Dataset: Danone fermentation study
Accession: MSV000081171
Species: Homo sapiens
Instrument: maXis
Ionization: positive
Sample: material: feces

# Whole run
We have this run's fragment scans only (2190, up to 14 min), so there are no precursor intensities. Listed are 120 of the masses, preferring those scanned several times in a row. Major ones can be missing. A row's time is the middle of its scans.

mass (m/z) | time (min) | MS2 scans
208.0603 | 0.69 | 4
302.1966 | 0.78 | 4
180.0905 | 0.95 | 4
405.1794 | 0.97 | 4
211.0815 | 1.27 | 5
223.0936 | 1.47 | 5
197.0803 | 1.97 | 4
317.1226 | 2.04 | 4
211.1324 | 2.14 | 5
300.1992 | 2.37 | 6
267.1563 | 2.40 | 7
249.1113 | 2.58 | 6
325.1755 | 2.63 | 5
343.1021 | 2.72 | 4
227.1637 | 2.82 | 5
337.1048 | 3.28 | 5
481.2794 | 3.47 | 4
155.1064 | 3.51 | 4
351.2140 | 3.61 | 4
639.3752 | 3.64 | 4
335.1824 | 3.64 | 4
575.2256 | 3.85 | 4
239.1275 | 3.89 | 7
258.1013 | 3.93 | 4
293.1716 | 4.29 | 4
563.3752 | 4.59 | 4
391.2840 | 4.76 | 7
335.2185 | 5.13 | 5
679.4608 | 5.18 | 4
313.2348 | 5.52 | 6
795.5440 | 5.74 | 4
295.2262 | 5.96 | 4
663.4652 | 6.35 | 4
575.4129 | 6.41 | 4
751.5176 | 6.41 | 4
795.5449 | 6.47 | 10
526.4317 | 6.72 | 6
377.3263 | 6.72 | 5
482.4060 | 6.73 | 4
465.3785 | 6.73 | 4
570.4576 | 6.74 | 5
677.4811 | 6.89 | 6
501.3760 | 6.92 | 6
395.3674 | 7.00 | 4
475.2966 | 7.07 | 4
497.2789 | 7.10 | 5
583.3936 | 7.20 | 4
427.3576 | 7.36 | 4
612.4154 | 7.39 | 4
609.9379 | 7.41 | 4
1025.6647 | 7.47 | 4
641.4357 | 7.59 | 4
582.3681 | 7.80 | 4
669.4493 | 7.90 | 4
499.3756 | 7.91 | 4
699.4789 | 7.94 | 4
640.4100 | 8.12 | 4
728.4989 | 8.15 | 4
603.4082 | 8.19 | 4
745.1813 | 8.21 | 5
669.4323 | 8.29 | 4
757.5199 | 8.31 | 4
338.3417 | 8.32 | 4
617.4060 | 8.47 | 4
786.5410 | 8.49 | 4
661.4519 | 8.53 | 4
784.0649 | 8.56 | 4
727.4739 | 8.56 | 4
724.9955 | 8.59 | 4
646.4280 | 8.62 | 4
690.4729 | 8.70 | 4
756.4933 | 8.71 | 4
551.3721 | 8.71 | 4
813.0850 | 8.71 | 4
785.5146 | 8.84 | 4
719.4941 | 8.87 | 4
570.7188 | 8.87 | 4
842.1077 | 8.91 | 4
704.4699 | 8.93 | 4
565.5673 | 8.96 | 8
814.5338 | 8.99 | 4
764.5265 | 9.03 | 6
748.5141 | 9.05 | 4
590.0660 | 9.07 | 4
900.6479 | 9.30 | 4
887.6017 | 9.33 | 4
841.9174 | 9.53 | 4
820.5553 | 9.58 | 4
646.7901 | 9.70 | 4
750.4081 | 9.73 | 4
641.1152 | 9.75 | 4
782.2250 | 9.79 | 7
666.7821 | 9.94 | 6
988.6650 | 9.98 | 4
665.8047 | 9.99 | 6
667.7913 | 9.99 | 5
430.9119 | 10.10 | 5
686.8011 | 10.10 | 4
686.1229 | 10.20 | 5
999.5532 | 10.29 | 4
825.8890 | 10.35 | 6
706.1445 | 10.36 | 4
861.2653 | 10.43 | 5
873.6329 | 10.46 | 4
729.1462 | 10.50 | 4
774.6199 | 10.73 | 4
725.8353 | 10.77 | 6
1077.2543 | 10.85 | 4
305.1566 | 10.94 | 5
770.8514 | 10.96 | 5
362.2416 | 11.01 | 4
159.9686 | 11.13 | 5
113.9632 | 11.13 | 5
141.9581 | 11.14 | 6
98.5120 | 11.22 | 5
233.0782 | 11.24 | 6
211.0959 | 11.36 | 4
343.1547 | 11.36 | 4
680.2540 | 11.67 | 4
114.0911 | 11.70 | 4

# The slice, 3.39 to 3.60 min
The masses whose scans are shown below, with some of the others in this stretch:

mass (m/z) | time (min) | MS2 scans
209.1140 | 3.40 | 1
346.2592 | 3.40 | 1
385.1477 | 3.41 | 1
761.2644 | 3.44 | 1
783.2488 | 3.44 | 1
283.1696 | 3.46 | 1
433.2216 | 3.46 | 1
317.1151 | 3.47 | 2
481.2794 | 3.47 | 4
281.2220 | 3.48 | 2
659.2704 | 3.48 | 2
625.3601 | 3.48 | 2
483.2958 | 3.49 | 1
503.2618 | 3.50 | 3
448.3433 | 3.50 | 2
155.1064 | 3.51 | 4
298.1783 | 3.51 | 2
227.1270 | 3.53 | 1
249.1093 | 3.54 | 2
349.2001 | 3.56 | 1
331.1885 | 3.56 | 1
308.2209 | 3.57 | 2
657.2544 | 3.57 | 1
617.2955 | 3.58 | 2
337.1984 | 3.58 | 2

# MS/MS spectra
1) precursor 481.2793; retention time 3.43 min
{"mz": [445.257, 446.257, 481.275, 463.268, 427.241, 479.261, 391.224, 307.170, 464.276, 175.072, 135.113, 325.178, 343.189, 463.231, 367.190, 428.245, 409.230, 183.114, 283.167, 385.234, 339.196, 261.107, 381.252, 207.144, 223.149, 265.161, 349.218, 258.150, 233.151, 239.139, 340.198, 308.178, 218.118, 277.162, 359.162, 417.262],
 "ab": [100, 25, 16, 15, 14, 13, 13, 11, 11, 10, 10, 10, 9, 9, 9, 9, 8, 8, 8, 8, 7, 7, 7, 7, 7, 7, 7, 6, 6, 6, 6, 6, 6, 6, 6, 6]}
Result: Likely formula C26H40O8 ([M+H]+, ion C26H41O8+). This scan alone may not settle the call. Confidence 0.74.
Assigned peaks: 223.149 = C17H19+ | 367.190 = C23H27O4+ | 391.224 = C26H31O3+ | 417.262 = C25H37O5+ (loss of CH2O2 + H2O) | 445.257 = C26H37O6+ (loss of 2 H2O) | 463.268 = C26H39O7+ (loss of H2O) | 464.276 = C26H40O7+• | 481.275 = C26H41O8+ (precursor)

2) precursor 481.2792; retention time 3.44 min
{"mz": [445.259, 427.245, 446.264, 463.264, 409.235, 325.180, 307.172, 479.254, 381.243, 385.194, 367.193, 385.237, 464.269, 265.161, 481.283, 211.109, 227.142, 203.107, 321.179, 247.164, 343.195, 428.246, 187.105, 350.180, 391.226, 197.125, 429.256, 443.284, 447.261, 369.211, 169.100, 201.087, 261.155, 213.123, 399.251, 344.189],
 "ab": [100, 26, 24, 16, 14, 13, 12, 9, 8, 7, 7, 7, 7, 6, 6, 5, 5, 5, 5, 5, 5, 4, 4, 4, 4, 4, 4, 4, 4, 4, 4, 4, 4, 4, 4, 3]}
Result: Ion formula probably C26H41O8+. Confidence 0.64.
Assigned peaks: 203.107 = C13H15O2+ | 227.142 = C16H19O+ | 381.243 = C25H33O3+ | 385.237 = C24H33O4+ | 391.226 = C26H31O3+ | 409.235 = C26H33O4+ | 427.245 = C26H35O5+ (loss of 3 H2O) | 445.259 = C26H37O6+ (loss of 2 H2O) | 481.283 = C26H41O8+ (precursor)

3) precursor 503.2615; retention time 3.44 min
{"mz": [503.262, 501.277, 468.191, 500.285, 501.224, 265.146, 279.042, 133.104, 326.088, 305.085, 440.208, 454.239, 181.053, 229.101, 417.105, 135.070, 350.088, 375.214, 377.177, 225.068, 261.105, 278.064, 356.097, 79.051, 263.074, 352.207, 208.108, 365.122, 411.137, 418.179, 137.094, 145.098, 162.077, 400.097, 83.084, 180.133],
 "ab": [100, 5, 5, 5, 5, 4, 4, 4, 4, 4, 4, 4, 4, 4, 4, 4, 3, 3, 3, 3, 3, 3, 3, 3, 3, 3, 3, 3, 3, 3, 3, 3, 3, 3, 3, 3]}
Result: Appears at about the same time as scan 1, and the two masses fit one molecule, C26H40O8, as [M+H]+ there and [M+Na]+ here. The ion is then C26H40NaO8+.

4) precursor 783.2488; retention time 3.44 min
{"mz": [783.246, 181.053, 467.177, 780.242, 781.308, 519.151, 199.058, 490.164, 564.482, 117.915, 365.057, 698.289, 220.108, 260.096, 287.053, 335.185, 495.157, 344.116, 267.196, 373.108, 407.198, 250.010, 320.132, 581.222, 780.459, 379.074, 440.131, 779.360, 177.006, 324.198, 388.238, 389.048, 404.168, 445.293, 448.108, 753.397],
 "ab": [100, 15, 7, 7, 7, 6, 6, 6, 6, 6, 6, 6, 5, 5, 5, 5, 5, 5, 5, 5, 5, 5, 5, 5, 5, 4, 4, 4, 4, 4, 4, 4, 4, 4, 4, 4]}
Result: Likely formula C37H44O17 ([M+Na]+, ion C37H44NaO17+). Another ion of the same compound would help confirm this. Confidence 0.77.
Assigned peaks: 199.058 = C7H12NaO5+ | 220.108 = C13H16O3+• | 250.010 = C11H6O7+• | 267.196 = C16H27O3+ | 287.053 = C13H12NaO6+ | 335.185 = C19H27O5+ | 344.116 = C24H17NaO+• | 404.168 = C18H28O10+• | 407.198 = C27H28NaO2+ | 440.131 = C20H24O11+• | 467.177 = C19H31O13+ | 495.157 = C16H31O17+ | 783.246 = C37H44NaO17+ (precursor)

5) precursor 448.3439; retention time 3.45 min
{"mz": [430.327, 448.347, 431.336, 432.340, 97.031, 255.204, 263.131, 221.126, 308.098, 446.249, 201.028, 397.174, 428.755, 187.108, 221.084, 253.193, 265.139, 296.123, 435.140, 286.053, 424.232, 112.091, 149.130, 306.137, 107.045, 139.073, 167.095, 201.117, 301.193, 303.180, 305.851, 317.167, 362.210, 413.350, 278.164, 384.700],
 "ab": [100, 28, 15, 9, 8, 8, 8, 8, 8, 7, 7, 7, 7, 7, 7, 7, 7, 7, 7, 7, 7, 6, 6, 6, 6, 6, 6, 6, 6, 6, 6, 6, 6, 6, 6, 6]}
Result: Ion formula probably C27H46NO4+. This scan alone may not settle the call.

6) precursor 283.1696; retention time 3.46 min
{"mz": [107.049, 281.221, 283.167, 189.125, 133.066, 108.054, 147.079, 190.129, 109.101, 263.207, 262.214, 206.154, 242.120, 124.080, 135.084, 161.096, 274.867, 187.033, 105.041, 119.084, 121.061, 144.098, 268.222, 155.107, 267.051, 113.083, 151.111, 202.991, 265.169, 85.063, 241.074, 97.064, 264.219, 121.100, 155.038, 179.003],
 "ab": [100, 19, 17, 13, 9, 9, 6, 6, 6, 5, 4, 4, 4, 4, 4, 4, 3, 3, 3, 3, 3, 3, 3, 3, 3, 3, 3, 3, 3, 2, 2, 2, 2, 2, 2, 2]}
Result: Ion formula probably C19H23O2+. This scan alone may not settle the call. Confidence 0.79.
Assigned peaks: 107.049 = C7H7O+ | 109.101 = C8H13+ | 283.167 = C19H23O2+ (precursor)

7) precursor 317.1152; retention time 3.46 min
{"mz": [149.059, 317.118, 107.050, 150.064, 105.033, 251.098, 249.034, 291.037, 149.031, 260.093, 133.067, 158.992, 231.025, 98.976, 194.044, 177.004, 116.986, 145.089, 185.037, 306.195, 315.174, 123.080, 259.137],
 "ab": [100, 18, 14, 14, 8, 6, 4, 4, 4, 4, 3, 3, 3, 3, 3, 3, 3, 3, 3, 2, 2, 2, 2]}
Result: Likely formula C15H21ClO5 ([M+H]+, ion C15H22ClO5+). This scan alone may not settle the call. Confidence 0.79.
Structure candidates for C15H21ClO5 [M+H]+, most likely first: 10% 2-[2-[2-(2-chloroethoxy)ethoxy]ethoxy]ethyl benzoate, O=C(OCCOCCOCCOCCCl)c1ccccc1 (in silico) | 90% something else
Assigned peaks: 105.033 = C7H5O+ | 149.059 = C9H9O2+ | 317.118 = C15H22ClO5+ (precursor)

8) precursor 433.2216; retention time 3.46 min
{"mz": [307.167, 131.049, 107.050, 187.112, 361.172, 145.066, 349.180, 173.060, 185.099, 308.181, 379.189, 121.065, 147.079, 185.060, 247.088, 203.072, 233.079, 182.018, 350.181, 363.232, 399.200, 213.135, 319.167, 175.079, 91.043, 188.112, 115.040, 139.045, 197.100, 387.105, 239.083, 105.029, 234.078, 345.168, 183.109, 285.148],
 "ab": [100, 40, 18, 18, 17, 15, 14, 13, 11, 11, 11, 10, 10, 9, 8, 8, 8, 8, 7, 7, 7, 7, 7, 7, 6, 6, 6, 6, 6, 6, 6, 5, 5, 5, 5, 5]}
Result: Likely formula C24H32O7 ([M+H]+, ion C24H33O7+). Confidence 0.80.
Structure candidates for C24H32O7 [M+H]+, most likely first: 21% CCOC(=O)OC1(C(=O)CO)CCC2C3CCC4=CC(=O)C=CC4(C)C3C(O)CC21C | 6% CCOC(=O)OCC(=O)C1(O)CCC2C3CCC4=CC(=O)C=CC4(C)C3C(O)CC21C | 73% something else
Assigned peaks: 107.050 = C7H7O+ | 121.065 = C8H9O+ | 131.049 = C9H7O+ | 145.066 = C10H9O+ | 173.060 = C11H9O2+ | 185.060 = C12H9O2+ | 187.112 = C13H15O+ | 285.148 = C18H21O3+ | 307.167 = C21H23O2+ | 319.167 = C22H23O2+ | 345.168 = C20H25O5+ (loss of C4H8O2) | 349.180 = C23H25O3+ | 379.189 = C24H27O4+ (loss of 3 H2O)

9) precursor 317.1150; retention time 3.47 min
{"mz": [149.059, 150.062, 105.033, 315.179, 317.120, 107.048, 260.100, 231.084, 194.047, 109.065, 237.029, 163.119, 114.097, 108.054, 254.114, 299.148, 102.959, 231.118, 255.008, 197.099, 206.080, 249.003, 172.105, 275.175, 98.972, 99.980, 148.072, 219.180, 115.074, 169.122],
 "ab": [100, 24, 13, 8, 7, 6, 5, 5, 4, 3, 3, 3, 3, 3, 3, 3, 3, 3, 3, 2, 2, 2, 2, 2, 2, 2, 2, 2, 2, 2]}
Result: Likely formula C15H21ClO5 ([M+H]+, ion C15H22ClO5+). This scan alone may not settle the call. Confidence 0.79.
Structure candidates for C15H21ClO5 [M+H]+, most likely first: 10% 2-[2-[2-(2-chloroethoxy)ethoxy]ethoxy]ethyl benzoate, O=C(OCCOCCOCCOCCCl)c1ccccc1 (in silico) | 90% something else
Assigned peaks: 105.033 = C7H5O+ | 107.048 = C7H7O+ | 149.059 = C9H9O2+

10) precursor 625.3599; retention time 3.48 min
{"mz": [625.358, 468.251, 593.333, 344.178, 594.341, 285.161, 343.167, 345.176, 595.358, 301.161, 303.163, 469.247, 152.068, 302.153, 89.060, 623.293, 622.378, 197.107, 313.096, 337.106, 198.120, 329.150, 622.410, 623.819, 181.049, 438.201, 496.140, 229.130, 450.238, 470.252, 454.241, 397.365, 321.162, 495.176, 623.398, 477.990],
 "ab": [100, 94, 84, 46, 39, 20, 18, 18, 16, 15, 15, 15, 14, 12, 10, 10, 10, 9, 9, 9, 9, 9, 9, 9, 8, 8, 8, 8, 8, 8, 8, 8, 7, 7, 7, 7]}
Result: Likely formula C34H48N4O7 ([M+H]+, ion C34H49N4O7+). Confidence 0.87. Likely class: Tetrapyrroles and derivatives. This scan alone may not settle the call.
Assigned peaks: 181.049 = C9H9O4+ | 197.107 = C13H13N2+ | 229.130 = C9H17N4O3+ | 285.161 = C17H21N2O2+ | 302.153 = C21H20NO+ | 313.096 = C20H13N2O2+ | 321.162 = C25H21+ | 329.150 = C18H21N2O4+ | 344.178 = C24H24O2+• | 345.176 = C14H25N4O6+ | 438.201 = C24H28N3O5+ | 450.238 = C26H32N3O4+ | 469.247 = C27H35NO6+• | 470.252 = C27H36NO6+ | 593.333 = C33H45N4O6+ (loss of CH4O) | 594.341 = C33H46N4O6+• | 625.358 = C34H49N4O7+ (precursor)

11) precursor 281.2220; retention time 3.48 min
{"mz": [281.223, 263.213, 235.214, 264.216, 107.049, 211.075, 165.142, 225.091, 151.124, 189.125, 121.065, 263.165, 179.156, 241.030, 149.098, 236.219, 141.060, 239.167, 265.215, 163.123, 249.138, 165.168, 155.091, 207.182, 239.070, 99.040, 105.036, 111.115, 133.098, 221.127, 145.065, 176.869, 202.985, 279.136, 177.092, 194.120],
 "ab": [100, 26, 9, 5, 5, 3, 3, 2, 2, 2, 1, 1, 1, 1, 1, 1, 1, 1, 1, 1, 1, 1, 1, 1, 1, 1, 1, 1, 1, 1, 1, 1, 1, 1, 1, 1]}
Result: Ion formula probably C16H29N2O2+.

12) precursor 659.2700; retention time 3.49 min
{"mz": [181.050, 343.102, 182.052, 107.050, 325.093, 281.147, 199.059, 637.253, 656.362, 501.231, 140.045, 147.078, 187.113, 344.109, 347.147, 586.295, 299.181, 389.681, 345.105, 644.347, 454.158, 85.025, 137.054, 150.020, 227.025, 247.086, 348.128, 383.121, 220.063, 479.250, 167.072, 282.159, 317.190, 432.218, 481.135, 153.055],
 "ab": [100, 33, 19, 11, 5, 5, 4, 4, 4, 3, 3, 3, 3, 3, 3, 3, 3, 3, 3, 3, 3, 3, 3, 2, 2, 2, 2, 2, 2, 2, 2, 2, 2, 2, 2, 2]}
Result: Likely formula C34H42O13 ([M+H]+, ion C34H43O13+). This scan alone may not settle the call. Confidence 0.71.
Assigned peaks: 107.050 = C7H7O+ | 181.050 = C9H9O4+ | 325.093 = C15H17O8+ | 343.102 = C15H19O9+

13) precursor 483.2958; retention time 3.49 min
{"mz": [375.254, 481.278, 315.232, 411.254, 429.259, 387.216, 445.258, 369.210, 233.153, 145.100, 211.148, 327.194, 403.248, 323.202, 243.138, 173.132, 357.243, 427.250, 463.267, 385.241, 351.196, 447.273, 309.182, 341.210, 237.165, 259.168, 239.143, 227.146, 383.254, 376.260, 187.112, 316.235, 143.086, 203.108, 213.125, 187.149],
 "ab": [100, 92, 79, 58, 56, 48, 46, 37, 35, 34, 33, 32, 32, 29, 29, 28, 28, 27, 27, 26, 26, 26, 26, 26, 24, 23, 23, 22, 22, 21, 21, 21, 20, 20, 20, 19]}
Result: Likely formula C26H42O8 ([M+H]+, ion C26H43O8+).

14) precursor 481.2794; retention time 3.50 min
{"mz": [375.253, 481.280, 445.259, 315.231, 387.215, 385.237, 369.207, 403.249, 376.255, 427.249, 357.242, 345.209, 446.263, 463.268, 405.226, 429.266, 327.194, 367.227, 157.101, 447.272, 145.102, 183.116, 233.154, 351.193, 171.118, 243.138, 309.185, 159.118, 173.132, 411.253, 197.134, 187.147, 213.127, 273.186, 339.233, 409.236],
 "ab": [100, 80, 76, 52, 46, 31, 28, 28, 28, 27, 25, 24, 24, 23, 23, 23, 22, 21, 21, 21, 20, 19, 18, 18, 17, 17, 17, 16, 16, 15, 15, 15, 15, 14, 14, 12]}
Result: Likely formula C26H40O8 ([M+H]+, ion C26H41O8+). Confidence 0.79.
Assigned peaks: 145.102 = C11H13+ | 157.101 = C12H13+ | 173.132 = C13H17+ | 183.116 = C14H15+ | 187.147 = C14H19+ | 213.127 = C15H17O+ | 233.154 = C15H21O2+ | 243.138 = C16H19O2+ | 315.231 = C21H31O2+ | 339.233 = C23H31O2+ | 357.242 = C23H33O3+ | 367.227 = C24H31O3+ | 369.207 = C23H29O4+ | 375.253 = C23H35O4+ | 385.237 = C24H33O4+ | 387.215 = C23H31O5+ | 403.249 = C24H35O5+ (loss of C2H6O3) | 405.226 = C23H33O6+ (loss of C3H8O2) | 409.236 = C26H33O4+ | 427.249 = C26H35O5+ (loss of 3 H2O) | 445.259 = C26H37O6+ (loss of 2 H2O) | 463.268 = C26H39O7+ (loss of H2O) | 481.280 = C26H41O8+ (precursor)

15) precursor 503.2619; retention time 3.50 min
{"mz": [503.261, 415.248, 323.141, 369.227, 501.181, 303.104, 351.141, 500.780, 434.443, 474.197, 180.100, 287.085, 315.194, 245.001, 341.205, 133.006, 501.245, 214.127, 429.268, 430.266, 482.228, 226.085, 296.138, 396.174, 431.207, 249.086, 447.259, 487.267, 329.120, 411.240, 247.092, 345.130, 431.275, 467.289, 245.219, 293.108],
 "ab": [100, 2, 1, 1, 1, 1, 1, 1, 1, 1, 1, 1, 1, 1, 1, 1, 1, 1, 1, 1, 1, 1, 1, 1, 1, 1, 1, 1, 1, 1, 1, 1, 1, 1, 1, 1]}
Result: Elutes with scan 1, and together they fit one molecule, C26H40O8, as [M+H]+ there and [M+Na]+ here. So this ion is probably C26H40NaO8+.

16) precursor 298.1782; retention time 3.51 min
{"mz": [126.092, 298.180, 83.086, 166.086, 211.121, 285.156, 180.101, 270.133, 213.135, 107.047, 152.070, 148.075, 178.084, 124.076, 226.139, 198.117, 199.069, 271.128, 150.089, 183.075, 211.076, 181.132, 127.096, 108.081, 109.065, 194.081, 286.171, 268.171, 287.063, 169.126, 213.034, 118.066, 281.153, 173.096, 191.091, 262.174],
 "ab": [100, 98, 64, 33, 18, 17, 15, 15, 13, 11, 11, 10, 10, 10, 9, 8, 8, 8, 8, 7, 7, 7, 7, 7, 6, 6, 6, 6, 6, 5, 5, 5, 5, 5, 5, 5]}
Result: Fragments with one fitting formula: 126.092 C7H12NO+, 124.076 C7H10NO+, 109.065 C7H9O+, 108.081 C7H10N+, 83.086 C6H11+. No confident formula. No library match.

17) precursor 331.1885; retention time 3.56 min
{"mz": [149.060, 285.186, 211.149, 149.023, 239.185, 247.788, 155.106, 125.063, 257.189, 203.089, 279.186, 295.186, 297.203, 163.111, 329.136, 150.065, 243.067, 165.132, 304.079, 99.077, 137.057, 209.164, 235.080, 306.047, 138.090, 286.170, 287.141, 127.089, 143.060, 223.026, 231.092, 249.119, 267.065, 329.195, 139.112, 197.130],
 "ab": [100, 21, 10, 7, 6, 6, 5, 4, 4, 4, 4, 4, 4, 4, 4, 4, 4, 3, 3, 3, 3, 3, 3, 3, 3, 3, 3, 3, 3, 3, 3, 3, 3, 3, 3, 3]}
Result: Ion formula probably C20H27O4+. This scan alone may not settle the call. Confidence 0.75.
Assigned peaks: 149.023 = C8H5O3+ | 149.060 = C9H9O2+ | 155.106 = C9H15O2+ | 257.189 = C18H25O+ (loss of C2H2O3) | 285.186 = C19H25O2+ (loss of CH2O2)

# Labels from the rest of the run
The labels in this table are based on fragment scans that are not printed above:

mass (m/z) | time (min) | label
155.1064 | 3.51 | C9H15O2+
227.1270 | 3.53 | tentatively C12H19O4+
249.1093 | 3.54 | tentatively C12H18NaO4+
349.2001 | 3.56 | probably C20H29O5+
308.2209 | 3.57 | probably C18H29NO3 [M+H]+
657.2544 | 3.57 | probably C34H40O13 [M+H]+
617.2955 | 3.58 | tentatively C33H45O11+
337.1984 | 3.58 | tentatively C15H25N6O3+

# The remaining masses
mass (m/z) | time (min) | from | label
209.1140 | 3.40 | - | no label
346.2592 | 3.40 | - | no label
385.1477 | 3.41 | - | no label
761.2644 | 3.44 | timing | probably [M+H]+ of the molecule that gives 783.2488 (C37H44O17)
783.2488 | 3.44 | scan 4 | probably C37H44O17 [M+Na]+
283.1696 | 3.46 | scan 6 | tentatively C19H23O2+
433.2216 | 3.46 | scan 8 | probably C24H32O7 [M+H]+
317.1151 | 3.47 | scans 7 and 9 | probably C15H21ClO5 [M+H]+
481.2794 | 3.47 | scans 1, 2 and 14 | probably C26H40O8 [M+H]+
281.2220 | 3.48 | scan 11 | tentatively C16H29N2O2+
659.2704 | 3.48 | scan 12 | probably C34H42O13 [M+H]+
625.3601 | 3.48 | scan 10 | probably C34H48N4O7 [M+H]+
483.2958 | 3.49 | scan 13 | probably C26H42O8 [M+H]+
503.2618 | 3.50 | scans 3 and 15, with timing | probably [M+Na]+ of the molecule that gives 481.2794 (C26H40O8)
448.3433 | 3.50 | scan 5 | tentatively C27H46NO4+
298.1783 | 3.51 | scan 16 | no label
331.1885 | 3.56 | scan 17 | tentatively C20H27O4+

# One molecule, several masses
- At 3.44 min, 2 masses probably come from one molecule, C37H44O17: 783.2488 [M+Na]+ and 761.2644 [M+H]+.
- At 3.47 min, 2 masses probably come from one molecule, C26H40O8: 481.2794 [M+H]+ and 503.2618 [M+Na]+.